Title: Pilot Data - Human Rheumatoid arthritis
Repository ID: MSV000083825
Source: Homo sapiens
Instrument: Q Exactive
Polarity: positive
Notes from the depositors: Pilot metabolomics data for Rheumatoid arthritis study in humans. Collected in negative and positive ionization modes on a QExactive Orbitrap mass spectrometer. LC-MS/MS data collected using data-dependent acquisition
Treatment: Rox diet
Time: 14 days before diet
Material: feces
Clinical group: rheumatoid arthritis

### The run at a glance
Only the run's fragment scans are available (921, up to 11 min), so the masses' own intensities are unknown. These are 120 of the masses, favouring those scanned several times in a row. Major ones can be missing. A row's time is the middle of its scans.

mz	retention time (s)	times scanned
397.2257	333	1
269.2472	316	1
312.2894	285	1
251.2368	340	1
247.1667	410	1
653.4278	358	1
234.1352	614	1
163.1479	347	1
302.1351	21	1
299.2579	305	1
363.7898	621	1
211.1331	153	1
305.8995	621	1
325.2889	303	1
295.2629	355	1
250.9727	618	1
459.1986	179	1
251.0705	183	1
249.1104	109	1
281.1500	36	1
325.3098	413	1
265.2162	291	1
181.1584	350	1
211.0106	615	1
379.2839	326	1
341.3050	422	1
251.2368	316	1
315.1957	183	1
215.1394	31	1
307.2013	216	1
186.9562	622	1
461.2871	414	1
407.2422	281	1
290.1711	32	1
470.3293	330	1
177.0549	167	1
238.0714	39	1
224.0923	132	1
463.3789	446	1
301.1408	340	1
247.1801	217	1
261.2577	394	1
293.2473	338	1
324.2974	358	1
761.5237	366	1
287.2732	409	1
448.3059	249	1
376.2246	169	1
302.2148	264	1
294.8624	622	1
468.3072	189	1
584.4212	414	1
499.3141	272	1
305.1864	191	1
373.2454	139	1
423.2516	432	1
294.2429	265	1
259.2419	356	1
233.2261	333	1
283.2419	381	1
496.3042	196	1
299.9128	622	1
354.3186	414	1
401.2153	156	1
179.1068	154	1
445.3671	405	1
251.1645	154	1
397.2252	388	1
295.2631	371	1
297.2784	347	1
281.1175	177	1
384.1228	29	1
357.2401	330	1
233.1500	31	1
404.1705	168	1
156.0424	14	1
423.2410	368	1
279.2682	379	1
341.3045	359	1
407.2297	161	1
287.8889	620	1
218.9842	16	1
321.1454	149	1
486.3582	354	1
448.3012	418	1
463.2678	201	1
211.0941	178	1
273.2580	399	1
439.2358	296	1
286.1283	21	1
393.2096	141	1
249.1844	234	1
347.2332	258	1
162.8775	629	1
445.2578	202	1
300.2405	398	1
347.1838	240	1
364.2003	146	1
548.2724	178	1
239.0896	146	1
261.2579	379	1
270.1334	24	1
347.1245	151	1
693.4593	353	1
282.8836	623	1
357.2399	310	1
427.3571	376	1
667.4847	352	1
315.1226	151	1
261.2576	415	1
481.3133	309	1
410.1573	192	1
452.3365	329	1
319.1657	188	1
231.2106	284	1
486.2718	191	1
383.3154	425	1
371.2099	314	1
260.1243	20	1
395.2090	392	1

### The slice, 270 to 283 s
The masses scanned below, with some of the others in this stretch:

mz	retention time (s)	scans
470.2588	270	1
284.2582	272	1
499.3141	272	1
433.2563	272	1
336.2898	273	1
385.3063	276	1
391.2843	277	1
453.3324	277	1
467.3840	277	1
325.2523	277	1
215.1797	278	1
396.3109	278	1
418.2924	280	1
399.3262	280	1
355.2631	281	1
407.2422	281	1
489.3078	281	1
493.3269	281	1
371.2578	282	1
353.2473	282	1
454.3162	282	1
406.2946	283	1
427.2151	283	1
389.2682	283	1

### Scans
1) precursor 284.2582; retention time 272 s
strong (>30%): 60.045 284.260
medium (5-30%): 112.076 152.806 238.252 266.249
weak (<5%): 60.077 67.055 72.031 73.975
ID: Composition C17H34NO2+; not identified further. Confidence 0.96.
Peak assignments: 60.045 C2H6NO+; 67.055 C5H7+; 112.076 C6H10NO+; 238.252 C16H32N+; 284.260 precursor

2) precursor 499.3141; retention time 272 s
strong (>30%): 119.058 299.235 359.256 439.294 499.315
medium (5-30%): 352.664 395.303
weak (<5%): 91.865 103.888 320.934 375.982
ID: Neutral losses: C2H4O2 to 439.294. Candidate ion formulas, none certain: C27H44N2NaO5+, score 0.18. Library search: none.

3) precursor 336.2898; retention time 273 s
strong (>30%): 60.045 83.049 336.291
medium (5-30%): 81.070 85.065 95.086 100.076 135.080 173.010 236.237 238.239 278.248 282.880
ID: Composition C21H38NO2+; not identified further. Confidence 0.99.
Peak assignments: 60.045 C2H6NO+; 81.070 C6H9+; 83.049 C5H7O+; 85.065 C5H9O+; 95.086 C7H11+; 100.076 C5H10NO+; 135.080 C9H11O+; 236.237 C16H30N+; 278.248 C18H32NO+; 336.291 precursor

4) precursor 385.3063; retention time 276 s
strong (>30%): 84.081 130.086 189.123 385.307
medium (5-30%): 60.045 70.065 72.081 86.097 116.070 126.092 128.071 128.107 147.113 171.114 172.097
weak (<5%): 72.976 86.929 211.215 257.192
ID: Ion C21H41N2O4+, likely [M+H]+ of C21H40N2O4; structure open. Confidence 0.71.
Peak assignments: 60.045 C2H6NO+; 70.065 C4H8N+; 72.081 C4H10N+; 84.081 C5H10N+; 86.097 C5H12N+; 116.070 C5H10NO2+; 126.092 C7H12NO+; 128.071 C6H10NO2+; 128.107 C7H14NO+; 130.086 C6H12NO2+; 147.113 C6H15N2O2+; 172.097 C8H14NO3+; 189.123 C8H17N2O3+; 385.307 precursor

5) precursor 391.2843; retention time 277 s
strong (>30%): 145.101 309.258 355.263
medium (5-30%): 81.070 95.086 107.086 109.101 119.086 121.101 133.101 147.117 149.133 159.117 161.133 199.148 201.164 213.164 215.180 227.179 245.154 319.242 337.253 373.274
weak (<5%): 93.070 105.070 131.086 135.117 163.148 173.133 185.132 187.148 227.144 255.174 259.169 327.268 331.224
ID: Level 2: 12-Ketolithocholic acid | C24H38O4 | [M+H]+ | CC(CCC(=O)O)C1CCC2C3CCC4CC(O)CCC4(C)C3CC(=O)C12C. (Lipids and lipid-like molecules / Steroids and steroid derivatives).
Peak assignments: 81.070 C6H9+; 93.070 C7H9+; 95.086 C7H11+; 105.070 C8H9+; 107.086 C8H11+; 109.101 C8H13+; 119.086 C9H11+; 121.101 C9H13+; 131.086 C10H11+; 133.101 C10H13+; 135.117 C10H15+; 145.101 C11H13+; 147.117 C11H15+; 149.133 C11H17+; 159.117 C12H15+; 161.133 C12H17+; 163.148 C12H19+; 173.133 C13H17+; 185.132 C14H17+; 187.148 C14H19+; 199.148 C15H19+; 201.164 C15H21+; 213.164 C16H21+; 215.180 C16H23+; 227.179 C17H23+; 245.154 C16H21O2+; 259.169 C17H23O2+; 309.258 C23H33+; 319.242 C24H31+; 327.268 C23H35O+; 337.253 C24H33O+; 355.263 C24H35O2+; 373.274 C24H37O3+

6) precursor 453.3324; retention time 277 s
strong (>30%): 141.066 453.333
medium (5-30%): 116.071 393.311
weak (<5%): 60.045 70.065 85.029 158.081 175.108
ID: Formula only (level 4): C25H44N2O5, [M+H]+.
Peak assignments: 116.071 C5H10NO2+; 141.066 C6H9N2O2+; 175.108 C7H15N2O3+; 393.311 C23H41N2O3+; 453.333 precursor

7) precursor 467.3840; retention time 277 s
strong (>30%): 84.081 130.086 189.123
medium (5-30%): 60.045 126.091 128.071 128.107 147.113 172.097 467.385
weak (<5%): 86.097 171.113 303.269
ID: Composition C27H51N2O4+; not identified further. Confidence 0.93. Likely class: Carboxylic acids and derivatives.
Peak assignments: 60.045 C2H6NO+; 84.081 C5H10N+; 86.097 C5H12N+; 126.091 C7H12NO+; 128.071 C6H10NO2+; 128.107 C7H14NO+; 130.086 C6H12NO2+; 147.113 C6H15N2O2+; 171.113 C8H15N2O2+; 172.097 C8H14NO3+; 189.123 C8H17N2O3+; 467.385 precursor

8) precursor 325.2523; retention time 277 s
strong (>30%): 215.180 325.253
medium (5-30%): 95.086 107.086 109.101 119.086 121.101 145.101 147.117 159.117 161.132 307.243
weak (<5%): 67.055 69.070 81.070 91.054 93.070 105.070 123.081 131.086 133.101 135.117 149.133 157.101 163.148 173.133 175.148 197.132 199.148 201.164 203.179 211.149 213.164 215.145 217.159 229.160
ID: Composition C23H33O+; not identified further. Confidence 0.99.
Peak assignments: 81.070 C6H9+; 93.070 C7H9+; 95.086 C7H11+; 105.070 C8H9+; 107.086 C8H11+; 109.101 C8H13+; 119.086 C9H11+; 121.101 C9H13+; 123.081 C8H11O+; 133.101 C10H13+; 135.117 C10H15+; 145.101 C11H13+; 147.117 C11H15+; 149.133 C11H17+; 159.117 C12H15+; 161.132 C12H17+; 163.148 C12H19+; 173.133 C13H17+; 199.148 C15H19+; 201.164 C15H21+; 211.149 C16H19+; 213.164 C16H21+; 215.180 C16H23+; 217.159 C15H21O+; 229.160 C16H21O+; 307.243 C23H31+; 325.253 precursor

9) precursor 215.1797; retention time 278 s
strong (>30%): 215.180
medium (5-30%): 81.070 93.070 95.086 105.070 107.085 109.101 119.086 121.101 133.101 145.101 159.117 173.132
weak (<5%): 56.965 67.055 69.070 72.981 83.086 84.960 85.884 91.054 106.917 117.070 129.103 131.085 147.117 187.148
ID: Neutral losses: C2H4 to 187.148, C3H6 to 173.132, C4H8 to 159.117, C5H8 to 147.117. Candidate ion formulas, none certain: C16H23+, score 0.81. Assuming C16H23+: fragment formulas: 187.148 C14H19+, 173.132 C13H17+, 159.117 C12H15+, 147.117 C11H15+, 145.101 C11H13+, 133.101 C10H13+, 131.085 C10H11+, 121.101 C9H13+, 119.086 C9H11+, 117.070 C9H9+, 109.101 C8H13+, 107.085 C8H11+, 105.070 C8H9+, 95.086 C7H11+, 93.070 C7H9+, 91.054 C7H7+, 83.086 C6H11+, 81.070 C6H9+, 69.070 C5H9+, 67.055 C5H7+. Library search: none.

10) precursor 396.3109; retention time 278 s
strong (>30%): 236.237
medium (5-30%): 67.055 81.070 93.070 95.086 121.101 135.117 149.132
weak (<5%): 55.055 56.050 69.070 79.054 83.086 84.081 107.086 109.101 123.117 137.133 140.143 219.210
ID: Composition C23H42NO4+; not identified further. Confidence 0.94. Likely class: Fatty Acyls.
Peak assignments: 56.050 C3H6N+; 67.055 C5H7+; 81.070 C6H9+; 93.070 C7H9+; 95.086 C7H11+; 107.086 C8H11+; 109.101 C8H13+; 121.101 C9H13+; 123.117 C9H15+; 135.117 C10H15+; 137.133 C10H17+; 140.143 C9H18N+; 149.132 C11H17+; 236.237 C16H30N+

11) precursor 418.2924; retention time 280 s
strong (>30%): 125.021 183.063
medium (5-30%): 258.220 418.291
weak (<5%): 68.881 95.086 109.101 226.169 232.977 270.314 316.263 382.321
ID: Composition C23H41NNaO4+; not identified further. Another ion of the same compound would help confirm this. Confidence 0.92.
Peak assignments: 95.086 C7H11+; 125.021 C4H6NaO3+; 183.063 C7H12NaO4+; 258.220 C16H29NNa+; 418.291 precursor

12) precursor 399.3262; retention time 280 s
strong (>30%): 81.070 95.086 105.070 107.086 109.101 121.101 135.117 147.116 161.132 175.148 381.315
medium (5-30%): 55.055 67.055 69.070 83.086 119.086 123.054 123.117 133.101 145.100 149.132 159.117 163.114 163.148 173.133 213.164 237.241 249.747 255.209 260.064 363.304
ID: Composition C27H43O2+; not identified further. Confidence 1.00. Likely class: Steroids and steroid derivatives.
Peak assignments: 55.055 C4H7+; 67.055 C5H7+; 69.070 C5H9+; 81.070 C6H9+; 83.086 C6H11+; 95.086 C7H11+; 105.070 C8H9+; 107.086 C8H11+; 109.101 C8H13+; 119.086 C9H11+; 121.101 C9H13+; 123.117 C9H15+; 133.101 C10H13+; 135.117 C10H15+; 145.100 C11H13+; 147.116 C11H15+; 149.132 C11H17+; 159.117 C12H15+; 161.132 C12H17+; 163.148 C12H19+; 173.133 C13H17+; 175.148 C13H19+; 213.164 C16H21+; 363.304 C27H39+; 381.315 C27H41O+

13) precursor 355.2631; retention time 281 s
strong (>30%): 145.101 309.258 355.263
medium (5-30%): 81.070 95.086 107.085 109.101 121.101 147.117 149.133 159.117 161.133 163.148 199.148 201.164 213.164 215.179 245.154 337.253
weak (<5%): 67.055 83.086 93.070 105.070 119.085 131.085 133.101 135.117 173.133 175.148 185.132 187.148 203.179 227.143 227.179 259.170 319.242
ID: Composition C24H35O2+; not identified further. Confidence 1.00. Likely class: Steroids and steroid derivatives. Possibly formed in the source.
Peak assignments: 81.070 C6H9+; 95.086 C7H11+; 107.085 C8H11+; 109.101 C8H13+; 121.101 C9H13+; 133.101 C10H13+; 135.117 C10H15+; 145.101 C11H13+; 147.117 C11H15+; 149.133 C11H17+; 159.117 C12H15+; 161.133 C12H17+; 163.148 C12H19+; 199.148 C15H19+; 201.164 C15H21+; 213.164 C16H21+; 215.179 C16H23+; 227.179 C17H23+; 245.154 C16H21O2+; 309.258 C23H33+; 319.242 C24H31+; 337.253 C24H33O+; 355.263 precursor

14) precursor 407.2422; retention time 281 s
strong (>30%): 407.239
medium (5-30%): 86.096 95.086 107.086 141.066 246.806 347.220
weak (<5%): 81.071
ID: Small ions: 141.066 C6H9N2O2+, 107.086 C8H11+, 95.086 C7H11+, 86.096 C5H12N+. Possible markers: 86.096 (leucine or isoleucine immonium). Formula: undetermined. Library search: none.

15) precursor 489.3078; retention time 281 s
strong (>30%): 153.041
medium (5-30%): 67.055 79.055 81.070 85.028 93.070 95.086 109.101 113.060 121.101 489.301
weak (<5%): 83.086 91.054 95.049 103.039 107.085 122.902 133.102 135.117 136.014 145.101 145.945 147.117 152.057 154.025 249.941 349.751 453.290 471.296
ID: Tentative composition C26H41N4O5+. Confidence 0.53.
Peak assignments: 67.055 C5H7+; 79.055 C6H7+; 81.070 C6H9+; 85.028 C4H5O2+; 93.070 C7H9+; 95.086 C7H11+; 107.085 C8H11+; 109.101 C8H13+; 113.060 C6H9O2+; 121.101 C9H13+; 135.117 C10H15+; 153.041 C5H5N4O2+; 471.296 C26H39N4O4+

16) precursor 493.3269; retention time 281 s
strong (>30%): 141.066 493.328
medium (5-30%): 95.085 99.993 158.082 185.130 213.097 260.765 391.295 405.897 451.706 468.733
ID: Tentative composition C30H46NaO4+. Another ion of the same compound would help confirm this. Much of the strong signal is not assigned to this ion.

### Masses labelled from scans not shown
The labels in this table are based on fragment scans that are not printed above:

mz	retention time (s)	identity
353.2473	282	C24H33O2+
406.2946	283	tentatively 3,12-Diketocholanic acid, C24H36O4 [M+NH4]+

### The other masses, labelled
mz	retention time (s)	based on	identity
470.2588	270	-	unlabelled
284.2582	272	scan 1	C17H34NO2+
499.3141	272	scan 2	unlabelled
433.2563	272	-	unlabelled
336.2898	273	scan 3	C21H38NO2+
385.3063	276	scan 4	probably C21H40N2O4 [M+H]+
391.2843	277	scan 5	putatively 12-Ketolithocholic acid, C24H38O4 [M+H]+
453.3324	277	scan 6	probably C25H44N2O5 [M+H]+
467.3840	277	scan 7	C27H51N2O4+
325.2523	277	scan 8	C23H33O+
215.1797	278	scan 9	unlabelled
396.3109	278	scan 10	C23H42NO4+
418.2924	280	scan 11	probably C23H41NNaO4+
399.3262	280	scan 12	C27H43O2+
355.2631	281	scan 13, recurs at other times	C24H35O2+ (perhaps background, or a peak's tail)
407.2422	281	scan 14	unlabelled
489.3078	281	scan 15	tentatively C26H41N4O5+
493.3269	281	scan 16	tentatively C30H46NaO4+ (the spectrum may be mixed)
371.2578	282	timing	probably [M+H-H2O]+ of the molecule that gives 406.2946 (tentatively 3,12-Diketocholanic acid)
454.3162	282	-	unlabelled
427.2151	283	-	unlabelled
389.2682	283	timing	probably [M+H]+ of the molecule that gives 406.2946 (tentatively 3,12-Diketocholanic acid)

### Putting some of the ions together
- At 283 s, 3 masses probably come from one molecule, tentatively 3,12-Diketocholanic acid (C24H36O4): 406.2946 [M+NH4]+, 389.2682 [M+H]+ and 371.2578 [M+H-H2O]+.